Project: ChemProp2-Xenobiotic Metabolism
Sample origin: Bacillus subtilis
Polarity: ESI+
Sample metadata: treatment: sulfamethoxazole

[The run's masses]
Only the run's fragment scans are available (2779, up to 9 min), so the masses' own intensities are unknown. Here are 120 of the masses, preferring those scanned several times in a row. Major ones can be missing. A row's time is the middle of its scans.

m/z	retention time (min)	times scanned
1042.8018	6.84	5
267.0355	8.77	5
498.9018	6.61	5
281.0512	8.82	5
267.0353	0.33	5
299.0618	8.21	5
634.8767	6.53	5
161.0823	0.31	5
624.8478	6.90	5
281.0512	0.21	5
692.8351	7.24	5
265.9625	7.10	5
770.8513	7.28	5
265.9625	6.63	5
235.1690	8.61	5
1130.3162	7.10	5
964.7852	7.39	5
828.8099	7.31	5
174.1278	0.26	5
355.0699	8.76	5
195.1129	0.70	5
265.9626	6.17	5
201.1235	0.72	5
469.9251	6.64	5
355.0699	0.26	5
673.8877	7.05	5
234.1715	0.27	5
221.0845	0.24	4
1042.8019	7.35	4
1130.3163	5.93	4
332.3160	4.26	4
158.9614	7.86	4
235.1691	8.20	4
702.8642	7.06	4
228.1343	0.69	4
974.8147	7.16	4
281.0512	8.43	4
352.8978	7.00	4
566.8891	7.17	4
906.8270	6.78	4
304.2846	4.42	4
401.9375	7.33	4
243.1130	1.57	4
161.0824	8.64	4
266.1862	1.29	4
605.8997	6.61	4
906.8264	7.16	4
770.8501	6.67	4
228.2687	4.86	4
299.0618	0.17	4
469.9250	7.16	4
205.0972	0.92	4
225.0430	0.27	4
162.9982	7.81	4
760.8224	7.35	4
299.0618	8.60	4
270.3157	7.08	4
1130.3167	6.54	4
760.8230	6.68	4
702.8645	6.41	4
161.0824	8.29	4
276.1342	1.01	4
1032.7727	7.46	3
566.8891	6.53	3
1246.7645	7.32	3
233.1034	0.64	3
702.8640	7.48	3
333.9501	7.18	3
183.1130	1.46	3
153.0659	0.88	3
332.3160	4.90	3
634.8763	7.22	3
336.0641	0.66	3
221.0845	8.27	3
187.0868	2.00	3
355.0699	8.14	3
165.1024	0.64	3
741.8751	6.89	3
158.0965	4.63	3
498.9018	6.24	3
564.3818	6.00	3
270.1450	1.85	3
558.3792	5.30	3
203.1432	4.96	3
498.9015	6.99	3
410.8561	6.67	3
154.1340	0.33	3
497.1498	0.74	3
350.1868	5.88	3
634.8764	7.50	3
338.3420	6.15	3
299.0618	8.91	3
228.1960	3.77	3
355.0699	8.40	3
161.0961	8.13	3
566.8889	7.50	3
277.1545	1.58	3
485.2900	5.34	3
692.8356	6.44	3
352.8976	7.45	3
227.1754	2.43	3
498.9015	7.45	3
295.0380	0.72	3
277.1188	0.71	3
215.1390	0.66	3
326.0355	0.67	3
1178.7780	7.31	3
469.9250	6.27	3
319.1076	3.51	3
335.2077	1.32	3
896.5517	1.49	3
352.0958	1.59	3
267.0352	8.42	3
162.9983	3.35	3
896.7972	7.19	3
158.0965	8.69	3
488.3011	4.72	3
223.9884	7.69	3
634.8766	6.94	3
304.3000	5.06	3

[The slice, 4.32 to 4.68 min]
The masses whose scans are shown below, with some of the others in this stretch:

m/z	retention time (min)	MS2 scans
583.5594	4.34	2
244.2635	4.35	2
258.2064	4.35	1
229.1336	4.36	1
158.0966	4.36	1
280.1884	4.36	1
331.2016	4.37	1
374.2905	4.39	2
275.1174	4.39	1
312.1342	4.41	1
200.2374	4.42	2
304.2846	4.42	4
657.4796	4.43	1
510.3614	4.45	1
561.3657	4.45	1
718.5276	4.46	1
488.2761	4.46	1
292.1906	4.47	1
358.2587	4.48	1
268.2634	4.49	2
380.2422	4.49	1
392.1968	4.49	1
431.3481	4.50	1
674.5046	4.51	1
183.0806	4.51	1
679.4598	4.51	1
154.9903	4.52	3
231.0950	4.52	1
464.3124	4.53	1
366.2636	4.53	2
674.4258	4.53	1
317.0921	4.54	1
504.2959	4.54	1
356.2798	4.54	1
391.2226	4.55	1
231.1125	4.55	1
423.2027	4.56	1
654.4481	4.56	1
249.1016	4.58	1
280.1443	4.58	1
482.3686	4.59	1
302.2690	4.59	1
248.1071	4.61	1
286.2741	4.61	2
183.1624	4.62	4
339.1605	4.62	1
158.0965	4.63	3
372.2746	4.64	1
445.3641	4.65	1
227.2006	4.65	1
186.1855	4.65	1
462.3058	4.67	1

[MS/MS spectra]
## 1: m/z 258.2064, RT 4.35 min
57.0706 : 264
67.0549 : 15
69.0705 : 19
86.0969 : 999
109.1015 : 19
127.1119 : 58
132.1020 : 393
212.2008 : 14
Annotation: C14H27NO3, seen as [M+H]+. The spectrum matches Leu-C8:0, C(CCC)CCCC(=O)NC(CC(C)C)C(=O)O (MSI level 2). Regioisomers cannot be ruled out by MS2.
Peak formulas, by exact mass: 57.0706: C4H9+; 67.0549: C5H7+ loss of C9H21NO3; 69.0705: C5H9+ loss of C9H19NO3; 86.0969: C5H12N+ loss of C9H16O3; 109.1015: C8H13+ loss of C6H15NO3; 127.1119: C8H15O+ loss of C6H13NO2; 132.1020: C6H14NO2+ loss of C8H14O; 212.2008: C13H26NO+ loss of CH2O2

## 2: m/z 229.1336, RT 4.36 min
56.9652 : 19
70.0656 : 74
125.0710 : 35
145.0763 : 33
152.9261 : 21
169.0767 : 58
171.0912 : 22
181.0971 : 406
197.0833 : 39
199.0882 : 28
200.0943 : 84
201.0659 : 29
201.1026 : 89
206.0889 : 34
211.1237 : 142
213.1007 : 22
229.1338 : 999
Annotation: Tentative composition C14H17N2O+.
Peak formulas, by exact mass: 70.0656: C4H8N+ loss of C10H9NO; 125.0710: C6H9N2O+ loss of C8H8; 145.0763: C9H9N2+ loss of C5H8O; 169.0767: C11H9N2+ loss of C3H8O; 171.0912: C11H11N2+ loss of C3H6O; 200.0943: C12H12N2O+•; 201.1026: C12H13N2O+ loss of C2H4; 211.1237: C14H15N2+ loss of H2O; 229.1338: C14H17N2O+ (precursor)

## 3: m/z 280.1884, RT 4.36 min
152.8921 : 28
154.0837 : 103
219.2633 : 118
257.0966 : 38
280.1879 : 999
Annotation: Comes out with scan 1, and together they fit one molecule, C14H27NO3, as [M+H]+ there and [M+Na]+ here. The ion is then C14H27NNaO3+.

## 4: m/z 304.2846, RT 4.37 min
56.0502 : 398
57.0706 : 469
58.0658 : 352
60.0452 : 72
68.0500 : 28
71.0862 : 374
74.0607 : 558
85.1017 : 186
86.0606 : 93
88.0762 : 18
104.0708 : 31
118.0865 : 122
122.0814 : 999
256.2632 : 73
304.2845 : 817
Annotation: [M+H]+ of C17H37NO3; a weak lead is N,N-bis(2-hydroxyethyl)tridecan-1-amine oxide, CCCCCCCCCCCCC[N+]([O-])(CCO)CCO or something close to it.
Peak formulas, by exact mass: 56.0502: C3H6N+; 57.0706: C4H9+; 58.0658: C3H8N+; 60.0452: C2H6NO+; 71.0862: C5H11+; 74.0607: C3H8NO+; 85.1017: C6H13+; 86.0606: C4H8NO+; 118.0865: C5H12NO2+ loss of C12H26O; 122.0814: C4H12NO3+ loss of C13H26; 256.2632: C16H34NO+ loss of CH4O2; 304.2845: C17H38NO3+ (precursor)

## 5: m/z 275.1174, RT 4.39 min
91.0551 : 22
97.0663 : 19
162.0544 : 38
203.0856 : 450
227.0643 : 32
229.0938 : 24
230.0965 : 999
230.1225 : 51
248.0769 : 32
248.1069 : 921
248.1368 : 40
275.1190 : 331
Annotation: Neutral losses: HCN to 248.1069, CH3NO to 230.0965. Candidate ion formulas, none certain: C10H19N4O3S+ 0.75; C18H15N2O+ 0.09. Top candidate: [M+H]+ of C10H18N4O3S. Under C10H19N4O3S+: fragment formulas: 248.1069 C9H18N3O3S+, 230.0965 C9H16N3O2S+, 203.0856 C8H15N2O2S+.

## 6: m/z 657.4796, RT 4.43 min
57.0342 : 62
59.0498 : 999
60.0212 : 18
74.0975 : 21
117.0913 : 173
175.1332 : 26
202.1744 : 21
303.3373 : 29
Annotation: C33H68O12, seen as [M+H]+; assigned to PPG (11), CC(O)COC(C)COC(C)COC(C)COC(C)COC(C)COC(C)COC(C)COC(C)COC(C)COC(C)CO.
Peak formulas, by exact mass: 57.0342: C3H5O+; 59.0498: C3H7O+; 117.0913: C6H13O2+
Ranked candidates for C33H68O12 [M+H]+: PPG (11), CC(O)COC(C)COC(C)COC(C)COC(C)COC(C)COC(C)COC(C)COC(C)COC(C)COC(C)CO, p=96%; something else, p=4%

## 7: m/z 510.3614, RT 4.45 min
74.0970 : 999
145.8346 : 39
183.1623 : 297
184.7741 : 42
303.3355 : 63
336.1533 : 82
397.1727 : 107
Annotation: Low-mass fragments fit 74.0970 C4H12N+. Candidate ion formulas, none certain: C29H52NO4S+ 0.41.

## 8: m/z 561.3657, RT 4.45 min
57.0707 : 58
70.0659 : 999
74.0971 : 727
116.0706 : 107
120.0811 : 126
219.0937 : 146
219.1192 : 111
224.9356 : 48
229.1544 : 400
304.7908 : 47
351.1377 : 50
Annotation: Low-mass fragments fit 120.0811 C8H10N+, 116.0706 C5H10NO2+.

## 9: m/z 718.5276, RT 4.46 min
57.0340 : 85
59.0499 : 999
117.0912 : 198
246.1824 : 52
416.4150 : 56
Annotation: Low-mass fragments fit 117.0912 C6H13O2+, 57.0340 C3H5O+.

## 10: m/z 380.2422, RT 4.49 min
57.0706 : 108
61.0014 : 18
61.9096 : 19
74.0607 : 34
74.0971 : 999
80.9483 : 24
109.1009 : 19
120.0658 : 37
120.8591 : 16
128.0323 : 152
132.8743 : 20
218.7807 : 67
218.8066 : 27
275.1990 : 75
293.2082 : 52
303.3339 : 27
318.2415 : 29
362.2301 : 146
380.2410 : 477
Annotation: Ion C19H35NNaO5+, likely [M+Na]+ of C19H35NO5; structure open.
Peak formulas, by exact mass: 57.0706: C4H9+; 74.0971: C4H12N+; 128.0323: C3H7NNaO3+; 275.1990: C16H28NaO2+ loss of C3H7NO3; 362.2301: C19H33NNaO4+ loss of H2O; 380.2410: C19H35NNaO5+ (precursor)
Ranked candidates for C19H35NO5 [M+Na]+: CCCCCCCCCCCCCC(=O)CC(=O)NC(CO)C(=O)O (in silico), p=9%; CCCCCCCC(=O)CCCCCCCC(=O)NC(CO)C(=O)O (in silico), p=5%; N-(2,3-dihydroxypropanoyl)-N-octanoyloctanamide, CCCCCCCC(=O)N(C(=O)CCCCCCC)C(=O)C(O)CO, p=3%; something else, p=83%

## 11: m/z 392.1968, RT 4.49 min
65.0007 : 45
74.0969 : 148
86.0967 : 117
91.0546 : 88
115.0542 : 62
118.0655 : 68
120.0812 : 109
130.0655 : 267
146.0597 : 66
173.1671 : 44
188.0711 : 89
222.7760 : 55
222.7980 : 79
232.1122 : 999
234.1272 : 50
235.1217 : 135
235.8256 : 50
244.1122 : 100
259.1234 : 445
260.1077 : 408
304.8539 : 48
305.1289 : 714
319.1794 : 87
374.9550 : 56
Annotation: Ion C23H26N3O3+, likely [M+H]+ of C23H25N3O3; structure open.
Peak formulas, by exact mass: 74.0969: C4H12N+; 86.0967: C5H12N+; 91.0546: C7H7+; 115.0542: C9H7+; 118.0655: C8H8N+; 120.0812: C8H10N+; 130.0655: C9H8N+; 146.0597: C9H8NO+; 188.0711: C11H10NO2+; 232.1122: C17H14N+ loss of C6H12N2O3; 234.1272: C17H16N+ loss of C6H10N2O3; 235.1217: C13H17NO3+•; 244.1122: C18H14N+ loss of C5H12N2O3; 259.1234: C18H15N2+ loss of C5H11NO3; 260.1077: C18H14NO+ loss of C5H12N2O2; 305.1289: C19H17N2O2+ loss of C4H9NO

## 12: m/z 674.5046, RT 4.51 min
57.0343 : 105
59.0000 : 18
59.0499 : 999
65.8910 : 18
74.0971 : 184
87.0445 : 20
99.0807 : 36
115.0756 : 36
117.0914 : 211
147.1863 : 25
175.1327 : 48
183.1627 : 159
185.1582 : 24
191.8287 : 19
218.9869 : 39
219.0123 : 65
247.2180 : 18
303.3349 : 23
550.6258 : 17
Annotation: Elutes with scan 6, and together they fit one molecule, C33H68O12, as [M+H]+ there and [M+NH4]+ here. Likely PPG (11), CC(O)COC(C)COC(C)COC(C)COC(C)COC(C)COC(C)COC(C)COC(C)COC(C)COC(C)CO (C33H68O12, [M+NH4]+).
Peak formulas, by exact mass: 57.0343: C3H5O+; 59.0499: C3H7O+; 117.0914: C6H13O2+; 175.1327: C9H19O3+
Ranked candidates for C33H68O12 [M+NH4]+: PPG (11), CC(O)COC(C)COC(C)COC(C)COC(C)COC(C)COC(C)COC(C)COC(C)COC(C)COC(C)CO, p=87%; something else, p=13%

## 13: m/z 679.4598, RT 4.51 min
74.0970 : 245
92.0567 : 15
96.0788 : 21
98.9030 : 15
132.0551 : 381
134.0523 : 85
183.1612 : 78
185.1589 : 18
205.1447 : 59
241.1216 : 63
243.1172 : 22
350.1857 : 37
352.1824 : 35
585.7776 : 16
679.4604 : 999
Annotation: Comes out with scan 6, and the two masses fit one molecule, C33H68O12, as [M+H]+ there and [M+Na]+ here. So this ion is probably C33H68NaO12+.

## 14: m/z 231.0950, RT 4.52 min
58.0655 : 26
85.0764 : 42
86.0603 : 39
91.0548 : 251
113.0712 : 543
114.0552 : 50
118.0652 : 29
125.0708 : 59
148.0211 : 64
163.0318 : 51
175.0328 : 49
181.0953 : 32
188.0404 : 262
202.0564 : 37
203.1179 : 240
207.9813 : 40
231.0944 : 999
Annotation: Low-mass fragments fit 118.0652 C8H8N+, 91.0548 C7H7+, 86.0603 C4H8NO+, 85.0764 C4H9N2+. Often a marker: 91.0548 (benzyl or tropylium); isomers are possible.

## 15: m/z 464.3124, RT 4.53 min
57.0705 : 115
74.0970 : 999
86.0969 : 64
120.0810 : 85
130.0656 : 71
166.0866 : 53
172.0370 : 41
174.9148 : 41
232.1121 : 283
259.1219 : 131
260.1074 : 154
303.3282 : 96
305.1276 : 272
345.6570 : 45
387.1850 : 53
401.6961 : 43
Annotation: Low-mass fragments fit 166.0866 C9H12NO2+, 130.0656 C9H8N+, 120.0810 C8H10N+, 86.0969 C5H12N+, 74.0970 C4H12N+. Candidate ion formulas, none certain: C25H42N3O5+ 0.14.

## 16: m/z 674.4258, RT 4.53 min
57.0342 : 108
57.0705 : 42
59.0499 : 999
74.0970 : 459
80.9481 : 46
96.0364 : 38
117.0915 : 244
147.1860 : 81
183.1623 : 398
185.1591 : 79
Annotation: Low-mass fragments fit 117.0915 C6H13O2+, 74.0970 C4H12N+.

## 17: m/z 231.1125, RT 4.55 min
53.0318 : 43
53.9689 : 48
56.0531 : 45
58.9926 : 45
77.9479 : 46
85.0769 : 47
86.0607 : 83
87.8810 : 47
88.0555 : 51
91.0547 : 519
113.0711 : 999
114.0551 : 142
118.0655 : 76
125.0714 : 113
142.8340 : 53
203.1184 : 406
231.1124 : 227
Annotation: Ion C13H15N2O2+, likely [M+H]+ of C13H14N2O2; structure open.
Peak formulas, by exact mass: 85.0769: C4H9N2+ loss of C9H6O2; 86.0607: C4H8NO+ loss of C9H7NO; 91.0547: C7H7+ loss of C6H8N2O2; 113.0711: C5H9N2O+ loss of C8H6O; 114.0551: C5H8NO2+ loss of C8H7N; 118.0655: C8H8N+ loss of C5H7NO2; 125.0714: C6H9N2O+ loss of C7H6O; 203.1184: C12H15N2O+ loss of CO; 231.1124: C13H15N2O2+ (precursor)
Ranked candidates for C13H14N2O2 [M+H]+: 2-benzyl-4-(dimethylaminomethylidene)-1,3-oxazol-5-one, CN(C)C=C1N=C(Cc2ccccc2)OC1=O, p=11%; something else, p=89%

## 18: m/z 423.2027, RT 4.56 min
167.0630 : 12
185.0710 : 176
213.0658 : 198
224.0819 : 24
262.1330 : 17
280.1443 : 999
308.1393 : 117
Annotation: [M+H]+ of C23H26N4O4; a weak lead is CC(C)CC(NC(=O)c1cc2c(cn1)[nH]c1ccccc12)C(=O)N1CCCC1C(=O)O or something close to it. Class: Carboxylic acids and derivatives.
Peak formulas, by exact mass: 185.0710: C11H9N2O+; 213.0658: C12H9N2O2+; 280.1443: C17H18N3O+ loss of C6H9NO3; 308.1393: C18H18N3O2+ loss of C5H9NO2

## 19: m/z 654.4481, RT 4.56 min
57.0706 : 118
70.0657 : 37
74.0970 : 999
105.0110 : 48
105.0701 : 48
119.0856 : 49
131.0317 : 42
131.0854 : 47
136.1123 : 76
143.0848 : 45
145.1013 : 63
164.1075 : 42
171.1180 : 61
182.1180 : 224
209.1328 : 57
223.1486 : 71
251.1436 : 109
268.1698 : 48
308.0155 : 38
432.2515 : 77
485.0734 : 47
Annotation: Low-mass fragments fit 145.1013 C11H13+, 136.1123 C9H14N+, 74.0970 C4H12N+.

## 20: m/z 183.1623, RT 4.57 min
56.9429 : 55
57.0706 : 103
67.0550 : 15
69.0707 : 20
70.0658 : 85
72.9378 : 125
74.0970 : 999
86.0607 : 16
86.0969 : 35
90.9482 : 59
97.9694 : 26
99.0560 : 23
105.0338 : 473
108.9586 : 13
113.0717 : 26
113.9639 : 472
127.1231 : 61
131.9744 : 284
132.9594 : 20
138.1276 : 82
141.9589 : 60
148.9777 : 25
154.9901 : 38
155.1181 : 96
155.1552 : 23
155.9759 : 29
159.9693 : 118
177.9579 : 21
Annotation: Low-mass fragments fit 138.1276 C9H16N+, 127.1231 C7H15N2+, 74.0970 C4H12N+.

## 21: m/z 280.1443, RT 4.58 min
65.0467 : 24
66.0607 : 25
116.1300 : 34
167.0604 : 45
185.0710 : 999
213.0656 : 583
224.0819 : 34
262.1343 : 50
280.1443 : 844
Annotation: Ion C17H18N3O+, likely [M+H]+ of C17H17N3O; structure open.
Peak formulas, by exact mass: 167.0604: C11H7N2+ loss of C6H11NO; 185.0710: C11H9N2O+ loss of C6H9N; 262.1343: C17H16N3+ loss of H2O; 280.1443: C17H18N3O+ (precursor)

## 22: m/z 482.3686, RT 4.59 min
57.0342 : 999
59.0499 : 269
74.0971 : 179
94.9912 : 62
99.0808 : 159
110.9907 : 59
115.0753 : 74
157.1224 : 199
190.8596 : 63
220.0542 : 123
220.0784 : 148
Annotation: Ion C24H52NO8+, likely [M+NH4]+ of C24H48O8; structure open. Class: Organooxygen compounds.
Peak formulas, by exact mass: 57.0342: C3H5O+; 59.0499: C3H7O+; 99.0808: C6H11O+; 115.0753: C6H11O2+; 157.1224: C9H17O2+
Ranked candidates for C24H48O8 [M+NH4]+: C=CCOCC(C)OCC(C)OCC(C)OCC(C)OCC(C)OCC(C)OCC(C)O (in silico), p=22%; something else, p=78%

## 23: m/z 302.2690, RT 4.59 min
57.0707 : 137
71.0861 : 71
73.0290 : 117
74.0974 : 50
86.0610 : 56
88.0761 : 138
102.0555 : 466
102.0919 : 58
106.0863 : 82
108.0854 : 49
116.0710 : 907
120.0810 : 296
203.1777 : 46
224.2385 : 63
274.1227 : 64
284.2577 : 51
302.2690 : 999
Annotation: Likely CCCCCCCCCCCCCNC(C(=O)O)C(C)O or a close isomer (C17H35NO3, [M+H]+).
Peak formulas, by exact mass: 57.0707: C4H9+; 71.0861: C5H11+; 73.0290: C3H5O2+; 74.0974: C4H12N+; 86.0610: C4H8NO+; 88.0761: C4H10NO+; 102.0555: C4H8NO2+; 102.0919: C5H12NO+; 106.0863: C4H12NO2+ loss of C13H24O; 116.0710: C5H10NO2+ loss of C12H26O; 120.0810: C8H10N+; 224.2385: C15H30N+ loss of C2H6O3; 302.2690: C17H36NO3+ (precursor)

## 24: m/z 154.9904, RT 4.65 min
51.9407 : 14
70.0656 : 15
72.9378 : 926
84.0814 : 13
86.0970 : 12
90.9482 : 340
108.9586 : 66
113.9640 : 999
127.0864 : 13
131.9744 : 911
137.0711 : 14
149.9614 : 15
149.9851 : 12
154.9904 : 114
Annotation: Reads as inorganic or metal-containing ion.

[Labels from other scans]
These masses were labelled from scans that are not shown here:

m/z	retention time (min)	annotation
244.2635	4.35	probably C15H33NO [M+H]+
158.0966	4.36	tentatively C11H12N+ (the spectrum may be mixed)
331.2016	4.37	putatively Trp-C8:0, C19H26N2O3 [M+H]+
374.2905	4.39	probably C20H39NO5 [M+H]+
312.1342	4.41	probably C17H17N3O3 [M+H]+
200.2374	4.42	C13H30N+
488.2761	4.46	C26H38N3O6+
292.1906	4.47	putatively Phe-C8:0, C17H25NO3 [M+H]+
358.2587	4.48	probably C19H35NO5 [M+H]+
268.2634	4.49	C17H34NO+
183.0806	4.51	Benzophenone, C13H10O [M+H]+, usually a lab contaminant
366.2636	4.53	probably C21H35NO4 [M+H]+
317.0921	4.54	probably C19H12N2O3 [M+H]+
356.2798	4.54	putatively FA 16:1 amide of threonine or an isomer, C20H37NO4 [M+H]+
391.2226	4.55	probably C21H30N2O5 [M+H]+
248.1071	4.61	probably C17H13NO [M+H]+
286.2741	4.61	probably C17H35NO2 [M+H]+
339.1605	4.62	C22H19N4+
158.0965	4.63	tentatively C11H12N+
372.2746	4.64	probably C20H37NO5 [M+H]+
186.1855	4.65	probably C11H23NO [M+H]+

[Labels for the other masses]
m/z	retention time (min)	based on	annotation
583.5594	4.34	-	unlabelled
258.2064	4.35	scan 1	putatively Leu-C8:0 or an isomer, C14H27NO3 [M+H]+
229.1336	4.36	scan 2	tentatively C14H17N2O+
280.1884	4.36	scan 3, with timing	probably [M+Na]+ of the molecule that gives 258.2064 (putatively Leu-C8:0 or an isomer)
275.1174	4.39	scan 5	unlabelled
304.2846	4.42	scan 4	tentatively N,N-bis(2-hydroxyethyl)tridecan-1-amine oxide or an isomer, C17H37NO3 [M+H]+, usually a lab contaminant
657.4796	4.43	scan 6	PPG (11), C33H68O12 [M+H]+, usually a lab contaminant
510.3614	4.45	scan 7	unlabelled
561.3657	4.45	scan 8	unlabelled
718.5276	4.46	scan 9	unlabelled
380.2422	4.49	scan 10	probably C19H35NO5 [M+Na]+
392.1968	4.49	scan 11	probably C23H25N3O3 [M+H]+
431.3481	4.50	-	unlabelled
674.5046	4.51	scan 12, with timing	probably [M+NH4]+ of the molecule that gives 657.4796 (PPG (11)), usually a lab contaminant
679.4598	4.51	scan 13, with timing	probably [M+Na]+ of the molecule that gives 657.4796 (PPG (11)), usually a lab contaminant
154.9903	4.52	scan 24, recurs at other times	probably an inorganic or metal-containing ion (perhaps background, or a peak's tail)
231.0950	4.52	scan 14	unlabelled
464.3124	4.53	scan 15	unlabelled
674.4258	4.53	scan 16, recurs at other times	unlabelled (perhaps background, or a peak's tail)
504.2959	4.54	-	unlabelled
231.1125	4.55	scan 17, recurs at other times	probably C13H14N2O2 [M+H]+ (perhaps background, or a peak's tail)
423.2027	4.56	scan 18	tentatively CC(C)CC(NC(=O)c1cc2c(cn1)[nH]c1ccccc12)C(=O)N1CCCC1C(=O)O or an isomer, C23H26N4O4 [M+H]+
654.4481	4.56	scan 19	unlabelled
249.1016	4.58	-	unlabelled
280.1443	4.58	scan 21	probably C17H17N3O [M+H]+
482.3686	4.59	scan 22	probably C24H48O8 [M+NH4]+
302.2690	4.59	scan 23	likely CCCCCCCCCCCCCNC(C(=O)O)C(C)O or an isomer, C17H35NO3 [M+H]+
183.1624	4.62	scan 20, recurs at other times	unlabelled (perhaps background, or a peak's tail)
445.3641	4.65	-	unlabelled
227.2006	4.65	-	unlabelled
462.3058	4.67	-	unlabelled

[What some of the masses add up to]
- At 4.35 min, 2 masses probably come from one molecule, putatively Leu-C8:0 or an isomer (C14H27NO3): 258.2064 [M+H]+ and 280.1884 [M+Na]+.
- At 4.43 min, 3 masses probably come from one molecule, PPG (11) (C33H68O12), usually a lab contaminant: 657.4796 [M+H]+, 679.4598 [M+Na]+ and 674.5046 [M+NH4]+.